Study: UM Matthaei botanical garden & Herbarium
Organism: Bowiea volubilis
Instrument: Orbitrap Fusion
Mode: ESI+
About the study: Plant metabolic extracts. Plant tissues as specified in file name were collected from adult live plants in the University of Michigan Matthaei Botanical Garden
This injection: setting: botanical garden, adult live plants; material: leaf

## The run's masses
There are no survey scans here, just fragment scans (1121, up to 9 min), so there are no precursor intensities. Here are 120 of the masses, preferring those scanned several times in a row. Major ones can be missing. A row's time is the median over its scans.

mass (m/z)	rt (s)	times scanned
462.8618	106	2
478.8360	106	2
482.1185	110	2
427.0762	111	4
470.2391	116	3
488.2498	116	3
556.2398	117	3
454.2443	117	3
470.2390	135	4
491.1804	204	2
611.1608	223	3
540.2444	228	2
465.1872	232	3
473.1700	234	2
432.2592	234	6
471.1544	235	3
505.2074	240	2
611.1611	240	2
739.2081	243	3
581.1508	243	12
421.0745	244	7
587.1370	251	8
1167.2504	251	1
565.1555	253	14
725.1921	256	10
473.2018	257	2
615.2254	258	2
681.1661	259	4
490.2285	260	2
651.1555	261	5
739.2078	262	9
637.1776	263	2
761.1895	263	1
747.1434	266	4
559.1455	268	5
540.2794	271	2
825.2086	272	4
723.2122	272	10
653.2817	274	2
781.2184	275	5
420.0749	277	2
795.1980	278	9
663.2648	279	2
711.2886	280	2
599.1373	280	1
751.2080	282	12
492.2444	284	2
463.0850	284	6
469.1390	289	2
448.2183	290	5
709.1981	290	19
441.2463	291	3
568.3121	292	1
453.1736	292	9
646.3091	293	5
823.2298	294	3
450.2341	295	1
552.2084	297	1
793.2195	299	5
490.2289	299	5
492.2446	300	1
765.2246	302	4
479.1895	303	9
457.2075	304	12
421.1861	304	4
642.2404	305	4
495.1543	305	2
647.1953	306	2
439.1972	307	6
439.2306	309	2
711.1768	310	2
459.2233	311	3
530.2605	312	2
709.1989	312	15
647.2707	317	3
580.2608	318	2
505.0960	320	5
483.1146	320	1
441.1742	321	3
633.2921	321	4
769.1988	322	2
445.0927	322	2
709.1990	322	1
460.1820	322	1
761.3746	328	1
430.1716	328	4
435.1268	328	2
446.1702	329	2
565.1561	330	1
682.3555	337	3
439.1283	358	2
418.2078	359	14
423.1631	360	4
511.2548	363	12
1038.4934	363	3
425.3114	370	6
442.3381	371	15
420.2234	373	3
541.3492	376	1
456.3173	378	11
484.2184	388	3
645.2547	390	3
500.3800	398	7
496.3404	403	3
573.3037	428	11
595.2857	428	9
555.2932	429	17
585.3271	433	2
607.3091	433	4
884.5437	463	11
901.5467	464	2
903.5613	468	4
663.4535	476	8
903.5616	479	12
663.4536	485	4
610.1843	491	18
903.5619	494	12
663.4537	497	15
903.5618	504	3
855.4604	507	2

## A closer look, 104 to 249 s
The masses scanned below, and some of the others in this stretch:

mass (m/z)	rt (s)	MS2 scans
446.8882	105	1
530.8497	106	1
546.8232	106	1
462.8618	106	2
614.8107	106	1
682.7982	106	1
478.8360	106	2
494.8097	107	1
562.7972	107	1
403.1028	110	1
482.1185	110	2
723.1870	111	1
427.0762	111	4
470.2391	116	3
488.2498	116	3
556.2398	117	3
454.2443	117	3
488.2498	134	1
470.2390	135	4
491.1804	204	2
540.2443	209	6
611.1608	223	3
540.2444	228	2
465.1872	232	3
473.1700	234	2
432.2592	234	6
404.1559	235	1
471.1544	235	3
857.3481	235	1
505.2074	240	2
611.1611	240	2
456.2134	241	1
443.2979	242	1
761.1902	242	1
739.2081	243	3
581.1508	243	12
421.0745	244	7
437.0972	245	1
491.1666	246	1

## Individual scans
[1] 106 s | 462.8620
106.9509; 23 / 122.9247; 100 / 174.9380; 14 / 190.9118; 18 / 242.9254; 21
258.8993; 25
Reads as inorganic or metal-containing ion. Estimated probability 0.80.

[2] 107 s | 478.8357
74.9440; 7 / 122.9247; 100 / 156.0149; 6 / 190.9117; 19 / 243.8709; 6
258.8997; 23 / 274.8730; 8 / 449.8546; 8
Reads as inorganic or metal-containing ion. Estimated probability 0.80.

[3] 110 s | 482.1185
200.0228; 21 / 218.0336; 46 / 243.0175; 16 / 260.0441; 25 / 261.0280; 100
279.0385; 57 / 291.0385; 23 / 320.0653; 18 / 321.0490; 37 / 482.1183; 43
Mass differences fit C6H10O5 to 320.0653, C8H13NO5 to 279.0385.

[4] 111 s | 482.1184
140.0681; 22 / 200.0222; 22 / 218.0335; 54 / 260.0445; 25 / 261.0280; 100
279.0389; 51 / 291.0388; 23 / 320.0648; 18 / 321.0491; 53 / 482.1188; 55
Mass differences fit C6H10O5 to 320.0648, C8H13NO5 to 279.0389.

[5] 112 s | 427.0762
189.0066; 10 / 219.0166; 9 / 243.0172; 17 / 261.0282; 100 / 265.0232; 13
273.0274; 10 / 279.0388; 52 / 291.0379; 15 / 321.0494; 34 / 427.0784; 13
Mass differences fit C6H10O5 to 265.0232. Formula candidates: C12H19N4O11S+ 0.08.

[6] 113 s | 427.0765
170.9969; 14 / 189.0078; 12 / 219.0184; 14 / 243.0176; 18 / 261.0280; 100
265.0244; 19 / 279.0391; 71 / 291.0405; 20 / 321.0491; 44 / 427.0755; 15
Mass differences fit C6H10O5 to 265.0244. Formula candidates: C16H21NaO10P+ 0.77. If right, neutral C16H21O10P, [M+Na]+. Assuming C16H21NaO10P+: assigned ions: 321.0491 C13H15NaO6P+, 279.0391 C11H13NaO5P+, 265.0244 C10H11NaO5P+, 261.0280 C11H11NaO4P+, 243.0176 C11H9NaO3P+, 219.0184 C9H9NaO3P+.

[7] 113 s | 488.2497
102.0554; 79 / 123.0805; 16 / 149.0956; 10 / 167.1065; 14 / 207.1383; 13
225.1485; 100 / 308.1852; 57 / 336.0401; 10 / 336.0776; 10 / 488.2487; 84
Ion formula probably C23H38NO10+. Another ion of the same compound would help confirm this. Estimated probability 0.81.
Peak assignments: 102.0554 = C4H8NO2+ | 123.0805 = C8H11O+ | 149.0956 = C10H13O+ | 167.1065 = C10H15O2+ | 207.1383 = C13H19O2+ | 225.1485 = C13H21O3+ | 308.1852 = C17H26NO4+ | 488.2487 = C23H38NO10+ (precursor)

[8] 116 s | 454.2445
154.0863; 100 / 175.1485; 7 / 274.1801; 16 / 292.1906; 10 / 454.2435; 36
Mass differences fit C6H10O5 to 292.1906, C6H12O6 to 274.1801. Formula candidates: C23H36NO8+ 0.59. Assuming C23H36NO8+: peaks explained: 292.1906 C17H26NO3+, 274.1801 C17H24NO2+, 175.1485 C13H19+, 154.0863 C8H12NO2+.

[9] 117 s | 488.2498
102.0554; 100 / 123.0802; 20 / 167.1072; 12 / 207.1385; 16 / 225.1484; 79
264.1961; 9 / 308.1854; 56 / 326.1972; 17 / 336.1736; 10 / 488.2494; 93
Ion formula probably C23H38NO10+. Another ion of the same compound would help confirm this. Estimated probability 0.81.
Peak assignments: 102.0554 = C4H8NO2+ | 123.0802 = C8H11O+ | 167.1072 = C10H15O2+ | 207.1385 = C13H19O2+ | 225.1484 = C13H21O3+ | 264.1961 = C16H26NO2+ | 308.1854 = C17H26NO4+ | 326.1972 = C17H28NO5+ | 488.2494 = C23H38NO10+ (precursor)

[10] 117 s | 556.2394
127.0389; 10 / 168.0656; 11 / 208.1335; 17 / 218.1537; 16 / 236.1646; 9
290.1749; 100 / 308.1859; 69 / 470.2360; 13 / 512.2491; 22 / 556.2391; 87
Ion formula probably C26H38NO12+. A better scan would help confirm this. Estimated probability 0.84.
Peak assignments: 127.0389 = C6H7O3+ | 168.0656 = C8H10NO3+ | 208.1335 = C12H18NO2+ | 218.1537 = C14H20NO+ | 236.1646 = C14H22NO2+ | 290.1749 = C17H24NO3+ | 308.1859 = C17H26NO4+ | 512.2491 = C25H38NO10+ loss of CO2 | 556.2391 = C26H38NO12+ (precursor)

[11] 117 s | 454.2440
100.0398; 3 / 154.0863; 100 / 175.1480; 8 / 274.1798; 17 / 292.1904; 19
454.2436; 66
Mass differences fit C6H10O5 to 292.1904, C6H12O6 to 274.1798. Formula candidates: C23H36NO8+ 0.85. Assuming C23H36NO8+: peaks explained: 292.1904 C17H26NO3+, 274.1798 C17H24NO2+, 175.1480 C13H19+, 154.0863 C8H12NO2+.

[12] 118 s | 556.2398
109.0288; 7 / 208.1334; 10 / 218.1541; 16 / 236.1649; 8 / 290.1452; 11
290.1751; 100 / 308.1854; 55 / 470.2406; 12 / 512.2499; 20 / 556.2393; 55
Ion formula probably C26H38NO12+. Estimated probability 0.86. Class: Lignan glycosides. A better scan would help confirm this.
Peak assignments: 109.0288 = C6H5O2+ | 208.1334 = C12H18NO2+ | 218.1541 = C14H20NO+ | 236.1649 = C14H22NO2+ | 290.1751 = C17H24NO3+ | 308.1854 = C17H26NO4+ | 470.2406 = C23H36NO9+ loss of C3H2O3 | 512.2499 = C25H38NO10+ loss of CO2 | 556.2393 = C26H38NO12+ (precursor)

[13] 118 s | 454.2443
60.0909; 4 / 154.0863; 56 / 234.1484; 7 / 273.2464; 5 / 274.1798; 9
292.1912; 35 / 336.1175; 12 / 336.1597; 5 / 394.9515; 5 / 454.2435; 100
Mass differences fit C6H10O5 to 292.1912, C6H12O6 to 274.1798. Formula candidates: C23H36NO8+ 0.57. Assuming C23H36NO8+: assigned ions: 336.1597 C21H22NO3+, 292.1912 C17H26NO3+, 274.1798 C17H24NO2+, 234.1484 C14H20NO2+, 154.0863 C8H12NO2+.

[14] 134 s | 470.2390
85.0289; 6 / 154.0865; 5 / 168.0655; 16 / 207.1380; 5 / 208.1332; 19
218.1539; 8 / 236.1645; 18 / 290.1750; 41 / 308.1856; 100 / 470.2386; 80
Ion formula C23H36NO9+; adduct and structure open. Estimated probability 0.95.
Peak assignments: 85.0289 = C4H5O2+ | 154.0865 = C8H12NO2+ | 168.0655 = C8H10NO3+ | 207.1380 = C13H19O2+ | 208.1332 = C12H18NO2+ | 218.1539 = C14H20NO+ | 236.1645 = C14H22NO2+ | 290.1750 = C17H24NO3+ | 308.1856 = C17H26NO4+ | 470.2386 = C23H36NO9+ (precursor)

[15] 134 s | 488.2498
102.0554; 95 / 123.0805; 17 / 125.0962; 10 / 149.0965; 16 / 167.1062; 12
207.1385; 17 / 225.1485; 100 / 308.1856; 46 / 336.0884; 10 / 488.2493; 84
Mass differences fit C6H12O6 to 308.1856. Formula candidates: C23H38NO10+ 0.78; C24H42NO5S2+ 0.13. Assuming C23H38NO10+: assigned ions: 308.1856 C17H26NO4+, 225.1485 C13H21O3+, 207.1385 C13H19O2+, 167.1062 C10H15O2+, 149.0965 C10H13O+, 125.0962 C8H13O+, 123.0805 C8H11O+.

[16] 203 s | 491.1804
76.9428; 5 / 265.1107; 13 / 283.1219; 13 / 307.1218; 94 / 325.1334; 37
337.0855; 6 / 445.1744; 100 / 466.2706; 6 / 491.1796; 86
Mass differences fit CH2O2 to 445.1744. Formula candidates: C27H27N2O7+ 0.65; C23H33NaO8P+ 0.26. If right, neutral C27H26N2O7, [M+H]+. Assuming C27H27N2O7+: assigned ions: 445.1744 C26H25N2O5+, 325.1334 C22H17N2O+, 307.1218 C22H15N2+, 283.1219 C20H15N2+.

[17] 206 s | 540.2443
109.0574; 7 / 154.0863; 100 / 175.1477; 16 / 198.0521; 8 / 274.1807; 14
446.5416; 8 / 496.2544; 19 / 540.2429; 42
Mass differences fit CO2 to 496.2544. Formula candidates: C26H38NO11+ 0.74. Assuming C26H38NO11+: assigned product ions: 496.2544 C25H38NO9+, 274.1807 C17H24NO2+, 175.1477 C13H19+, 154.0863 C8H12NO2+.

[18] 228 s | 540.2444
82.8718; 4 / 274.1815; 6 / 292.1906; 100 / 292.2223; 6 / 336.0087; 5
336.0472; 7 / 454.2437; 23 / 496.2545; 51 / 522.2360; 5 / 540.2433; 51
Ion formula probably C26H38NO11+. Estimated probability 0.53.
Peak assignments: 274.1815 = C17H24NO2+ | 292.1906 = C17H26NO3+ | 454.2437 = C23H36NO8+ loss of C3H2O3 | 496.2545 = C25H38NO9+ loss of CO2 | 522.2360 = C26H36NO10+ loss of H2O | 540.2433 = C26H38NO11+ (precursor)

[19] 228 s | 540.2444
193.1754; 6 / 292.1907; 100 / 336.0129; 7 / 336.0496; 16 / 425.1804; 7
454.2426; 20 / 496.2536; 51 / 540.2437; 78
Ion formula probably C26H38NO11+. Estimated probability 0.53.
Peak assignments: 292.1907 = C17H26NO3+ | 336.0496 = C15H12O9+• | 425.1804 = C21H29O9+ | 454.2426 = C23H36NO8+ loss of C3H2O3 | 496.2536 = C25H38NO9+ loss of CO2 | 540.2437 = C26H38NO11+ (precursor)

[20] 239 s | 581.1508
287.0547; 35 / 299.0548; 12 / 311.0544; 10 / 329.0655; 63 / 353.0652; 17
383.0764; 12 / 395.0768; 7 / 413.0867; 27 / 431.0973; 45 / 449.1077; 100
Ion formula C26H29O15+; adduct and structure open. Estimated probability 1.00. Class: Flavonoids.
Peak assignments: 287.0547 = C15H11O6+ | 299.0548 = C16H11O6+ | 311.0544 = C17H11O6+ | 329.0655 = C17H13O7+ | 353.0652 = C19H13O7+ | 383.0764 = C20H15O8+ | 413.0867 = C21H17O9+ | 431.0973 = C21H19O10+ | 449.1077 = C21H21O11+

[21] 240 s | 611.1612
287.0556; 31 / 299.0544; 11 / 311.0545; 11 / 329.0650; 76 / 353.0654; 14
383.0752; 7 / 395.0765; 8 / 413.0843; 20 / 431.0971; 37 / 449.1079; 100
C27H30O16, [M+H]+, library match (level 2). SMILES O=c1cc(-c2ccc(O)c(O)c2)oc2c(C3OC(CO)C(O)C(O)C3OC3OC(CO)C(O)C(O)C3O)c(O)cc(O)c12 Regioisomers cannot be ruled out by MS2. Belongs to Flavonoids.
Peak assignments: 287.0556 = C15H11O6+ | 299.0544 = C16H11O6+ | 311.0545 = C17H11O6+ | 329.0650 = C17H13O7+ | 353.0654 = C19H13O7+ | 383.0752 = C20H15O8+ | 431.0971 = C21H19O10+ | 449.1079 = C21H21O11+

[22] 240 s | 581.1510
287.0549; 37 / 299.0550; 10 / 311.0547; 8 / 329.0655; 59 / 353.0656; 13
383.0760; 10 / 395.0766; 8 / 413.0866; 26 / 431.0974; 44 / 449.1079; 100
Ion formula C26H29O15+; adduct and structure open. Estimated probability 1.00. Class: Flavonoids.
Peak assignments: 287.0549 = C15H11O6+ | 299.0550 = C16H11O6+ | 311.0547 = C17H11O6+ | 329.0655 = C17H13O7+ | 353.0656 = C19H13O7+ | 383.0760 = C20H15O8+ | 413.0866 = C21H17O9+ | 431.0974 = C21H19O10+ | 449.1079 = C21H21O11+

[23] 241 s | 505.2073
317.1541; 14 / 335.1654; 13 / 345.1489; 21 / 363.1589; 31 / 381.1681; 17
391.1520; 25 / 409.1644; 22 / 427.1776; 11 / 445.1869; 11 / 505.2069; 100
Ion C26H33O10+, likely [M+H]+ of C26H32O10; structure open. Estimated probability 0.96. Class: Steroids and steroid derivatives.
Peak assignments: 335.1654 = C22H23O3+ | 345.1489 = C23H21O3+ | 363.1589 = C23H23O4+ | 381.1681 = C23H25O5+ | 409.1644 = C24H25O6+ | 427.1776 = C24H27O7+ loss of C2H6O3 | 445.1869 = C24H29O8+ loss of C2H4O2 | 505.2069 = C26H33O10+ (precursor)

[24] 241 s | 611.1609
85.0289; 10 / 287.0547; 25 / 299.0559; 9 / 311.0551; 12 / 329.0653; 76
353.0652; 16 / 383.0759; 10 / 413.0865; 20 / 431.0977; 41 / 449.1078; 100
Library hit: O=c1cc(-c2ccc(O)c(O)c2)oc2c(C3OC(CO)C(O)C(O)C3OC3OC(CO)C(O)C(O)C3O)c(O)cc(O)c12; C27H30O16; [M+H]+. No standard was run, so an isomer is possible.
Peak assignments: 85.0289 = C4H5O2+ | 287.0547 = C15H11O6+ | 299.0559 = C16H11O6+ | 311.0551 = C17H11O6+ | 329.0653 = C17H13O7+ | 353.0652 = C19H13O7+ | 383.0759 = C20H15O8+ | 413.0865 = C21H17O9+ | 431.0977 = C21H19O10+ | 449.1078 = C21H21O11+

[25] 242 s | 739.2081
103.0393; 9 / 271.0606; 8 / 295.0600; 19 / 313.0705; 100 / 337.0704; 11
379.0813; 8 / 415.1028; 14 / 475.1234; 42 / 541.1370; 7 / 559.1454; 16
Ion C33H39O19+, likely [M+H]+ of C33H38O19; structure open. Estimated probability 0.98. Class: Flavonoids.
Peak assignments: 103.0393 = C4H7O3+ | 271.0606 = C15H11O5+ | 295.0600 = C17H11O5+ | 313.0705 = C17H13O6+ | 337.0704 = C19H13O6+ | 379.0813 = C21H15O7+ | 415.1028 = C21H19O9+ | 475.1234 = C23H23O11+ | 541.1370 = C27H25O12+ | 559.1454 = C27H27O13+

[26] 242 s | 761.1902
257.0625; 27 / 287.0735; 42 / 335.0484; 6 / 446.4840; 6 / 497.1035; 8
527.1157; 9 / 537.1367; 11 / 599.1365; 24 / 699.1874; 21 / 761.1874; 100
Comes out with scan 25, and the two masses fit one molecule, C33H38O19, as [M+H]+ there and [M+Na]+ here. So this ion is probably C33H38NaO19+.
Peak assignments: 257.0625 = C9H14NaO7+ | 287.0735 = C10H16NaO8+ | 497.1035 = C23H22NaO11+ | 527.1157 = C24H24NaO12+ | 537.1367 = C26H26NaO11+ | 599.1365 = C27H28NaO14+ | 699.1874 = C32H36NaO16+ loss of CH2O3 | 761.1874 = C33H38NaO19+ (precursor)
Structure candidates for C33H38O19 [M+Na]+, most likely first: CC(O)(CC(=O)O)CC(=O)OCC1OC(c2c(O)c(C3OC(CO)C(O)C(O)C3O)c(O)c3c(=O)cc(-c4ccc(O)cc4)oc23)C(O)C(O)C1O: 0.07 | CC(O)(CC(=O)O)CC(=O)OCC1OC(c2c(O)c(C3OC(CO)C(O)C(O)C3O)c3oc(-c4ccc(O)cc4)cc(=O)c3c2O)C(O)C(O)C1O: 0.05 | other: 0.88

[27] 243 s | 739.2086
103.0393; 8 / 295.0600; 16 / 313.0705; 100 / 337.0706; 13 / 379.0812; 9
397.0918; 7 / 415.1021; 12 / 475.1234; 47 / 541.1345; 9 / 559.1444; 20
Ion C33H39O19+, likely [M+H]+ of C33H38O19; structure open. Estimated probability 0.98. Class: Flavonoids.
Peak assignments: 103.0393 = C4H7O3+ | 295.0600 = C17H11O5+ | 313.0705 = C17H13O6+ | 337.0706 = C19H13O6+ | 379.0812 = C21H15O7+ | 397.0918 = C21H17O8+ | 415.1021 = C21H19O9+ | 475.1234 = C23H23O11+ | 541.1345 = C27H25O12+ | 559.1444 = C27H27O13+

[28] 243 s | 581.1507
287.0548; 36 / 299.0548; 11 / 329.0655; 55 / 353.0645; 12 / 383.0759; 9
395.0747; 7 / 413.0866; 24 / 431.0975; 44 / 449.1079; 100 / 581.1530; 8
Ion formula C26H29O15+; adduct and structure open. Estimated probability 1.00. Class: Flavonoids.
Peak assignments: 287.0548 = C15H11O6+ | 299.0548 = C16H11O6+ | 329.0655 = C17H13O7+ | 353.0645 = C19H13O7+ | 383.0759 = C20H15O8+ | 413.0866 = C21H17O9+ | 431.0975 = C21H19O10+ | 449.1079 = C21H21O11+ | 581.1530 = C26H29O15+ (precursor)

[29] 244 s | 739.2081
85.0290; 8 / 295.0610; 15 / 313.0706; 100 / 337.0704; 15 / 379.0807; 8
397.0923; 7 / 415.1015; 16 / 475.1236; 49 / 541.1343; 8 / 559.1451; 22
Ion C33H39O19+, likely [M+H]+ of C33H38O19; structure open. Estimated probability 0.98. Class: Flavonoids.
Peak assignments: 85.0290 = C4H5O2+ | 295.0610 = C17H11O5+ | 313.0706 = C17H13O6+ | 337.0704 = C19H13O6+ | 379.0807 = C21H15O7+ | 397.0923 = C21H17O8+ | 415.1015 = C21H19O9+ | 475.1236 = C23H23O11+ | 541.1343 = C27H25O12+ | 559.1451 = C27H27O13+

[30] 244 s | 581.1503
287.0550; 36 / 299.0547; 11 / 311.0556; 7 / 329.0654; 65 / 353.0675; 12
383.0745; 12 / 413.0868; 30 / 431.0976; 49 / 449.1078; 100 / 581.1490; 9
Ion formula C26H29O15+; adduct and structure open. Estimated probability 1.00. Class: Flavonoids.
Peak assignments: 287.0550 = C15H11O6+ | 299.0547 = C16H11O6+ | 311.0556 = C17H11O6+ | 329.0654 = C17H13O7+ | 353.0675 = C19H13O7+ | 383.0745 = C20H15O8+ | 413.0868 = C21H17O9+ | 431.0976 = C21H19O10+ | 449.1078 = C21H21O11+ | 581.1490 = C26H29O15+ (precursor)

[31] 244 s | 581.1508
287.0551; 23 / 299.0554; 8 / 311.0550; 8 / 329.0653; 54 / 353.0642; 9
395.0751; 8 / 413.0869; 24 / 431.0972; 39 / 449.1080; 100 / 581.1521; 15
Ion formula C26H29O15+; adduct and structure open. Estimated probability 1.00. Class: Flavonoids.
Peak assignments: 287.0551 = C15H11O6+ | 299.0554 = C16H11O6+ | 311.0550 = C17H11O6+ | 329.0653 = C17H13O7+ | 353.0642 = C19H13O7+ | 413.0869 = C21H17O9+ | 431.0972 = C21H19O10+ | 449.1080 = C21H21O11+ | 581.1521 = C26H29O15+ (precursor)

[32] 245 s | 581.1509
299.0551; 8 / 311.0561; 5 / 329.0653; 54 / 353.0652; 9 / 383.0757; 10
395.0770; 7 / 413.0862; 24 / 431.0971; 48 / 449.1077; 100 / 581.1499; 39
Ion formula C26H29O15+; adduct and structure open. Estimated probability 1.00. Class: Flavonoids.
Peak assignments: 299.0551 = C16H11O6+ | 311.0561 = C17H11O6+ | 329.0653 = C17H13O7+ | 353.0652 = C19H13O7+ | 383.0757 = C20H15O8+ | 413.0862 = C21H17O9+ | 431.0971 = C21H19O10+ | 449.1077 = C21H21O11+ | 581.1499 = C26H29O15+ (precursor)

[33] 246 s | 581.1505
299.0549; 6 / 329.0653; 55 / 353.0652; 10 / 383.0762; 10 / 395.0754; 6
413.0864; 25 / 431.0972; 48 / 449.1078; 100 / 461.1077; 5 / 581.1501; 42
Ion formula C26H29O15+; adduct and structure open. Estimated probability 1.00. Class: Flavonoids.
Peak assignments: 299.0549 = C16H11O6+ | 329.0653 = C17H13O7+ | 353.0652 = C19H13O7+ | 383.0762 = C20H15O8+ | 413.0864 = C21H17O9+ | 431.0972 = C21H19O10+ | 449.1078 = C21H21O11+ | 461.1077 = C22H21O11+ | 581.1501 = C26H29O15+ (precursor)

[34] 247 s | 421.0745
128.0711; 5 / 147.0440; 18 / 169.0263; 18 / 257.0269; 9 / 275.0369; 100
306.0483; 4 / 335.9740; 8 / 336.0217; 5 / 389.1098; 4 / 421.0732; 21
Low-mass fragments fit 128.0711 C6H10NO2+.

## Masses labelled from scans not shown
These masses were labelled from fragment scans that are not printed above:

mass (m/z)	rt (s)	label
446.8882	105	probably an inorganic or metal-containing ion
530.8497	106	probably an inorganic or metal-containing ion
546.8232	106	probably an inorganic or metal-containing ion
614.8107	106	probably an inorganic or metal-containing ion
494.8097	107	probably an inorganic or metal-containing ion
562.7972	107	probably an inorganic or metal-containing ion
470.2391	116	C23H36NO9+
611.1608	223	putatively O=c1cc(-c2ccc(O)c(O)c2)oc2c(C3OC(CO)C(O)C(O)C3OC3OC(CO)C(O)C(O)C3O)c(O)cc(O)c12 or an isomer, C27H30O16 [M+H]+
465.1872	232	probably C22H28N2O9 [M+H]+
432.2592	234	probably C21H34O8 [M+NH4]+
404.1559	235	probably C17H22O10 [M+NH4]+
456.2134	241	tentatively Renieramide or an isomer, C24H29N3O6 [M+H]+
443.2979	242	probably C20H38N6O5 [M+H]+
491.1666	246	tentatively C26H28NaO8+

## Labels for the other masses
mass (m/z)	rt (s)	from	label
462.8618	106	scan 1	probably an inorganic or metal-containing ion
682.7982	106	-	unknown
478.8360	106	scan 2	probably an inorganic or metal-containing ion
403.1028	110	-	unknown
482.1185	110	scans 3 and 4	unknown
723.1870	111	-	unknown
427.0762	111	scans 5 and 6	unknown
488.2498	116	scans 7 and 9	tentatively C23H38NO10+
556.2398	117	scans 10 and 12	tentatively C26H38NO12+
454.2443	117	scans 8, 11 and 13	unknown
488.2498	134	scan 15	unknown
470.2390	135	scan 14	C23H36NO9+
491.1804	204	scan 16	unknown
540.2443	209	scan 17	unknown
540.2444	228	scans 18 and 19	tentatively C26H38NO11+
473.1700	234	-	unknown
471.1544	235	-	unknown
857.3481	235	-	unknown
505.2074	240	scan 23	probably C26H32O10 [M+H]+
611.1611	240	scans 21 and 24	putatively O=c1cc(-c2ccc(O)c(O)c2)oc2c(C3OC(CO)C(O)C(O)C3OC3OC(CO)C(O)C(O)C3O)c(O)cc(O)c12 or an isomer, C27H30O16 [M+H]+
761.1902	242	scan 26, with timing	probably [M+Na]+ of the molecule that gives 739.2081 (C33H38O19)
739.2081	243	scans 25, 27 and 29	probably C33H38O19 [M+H]+
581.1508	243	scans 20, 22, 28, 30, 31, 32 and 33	C26H29O15+
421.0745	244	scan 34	unknown
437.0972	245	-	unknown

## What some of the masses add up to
- At 243 s, 2 masses probably come from one molecule, C33H38O19: 739.2081 [M+H]+ and 761.1902 [M+Na]+.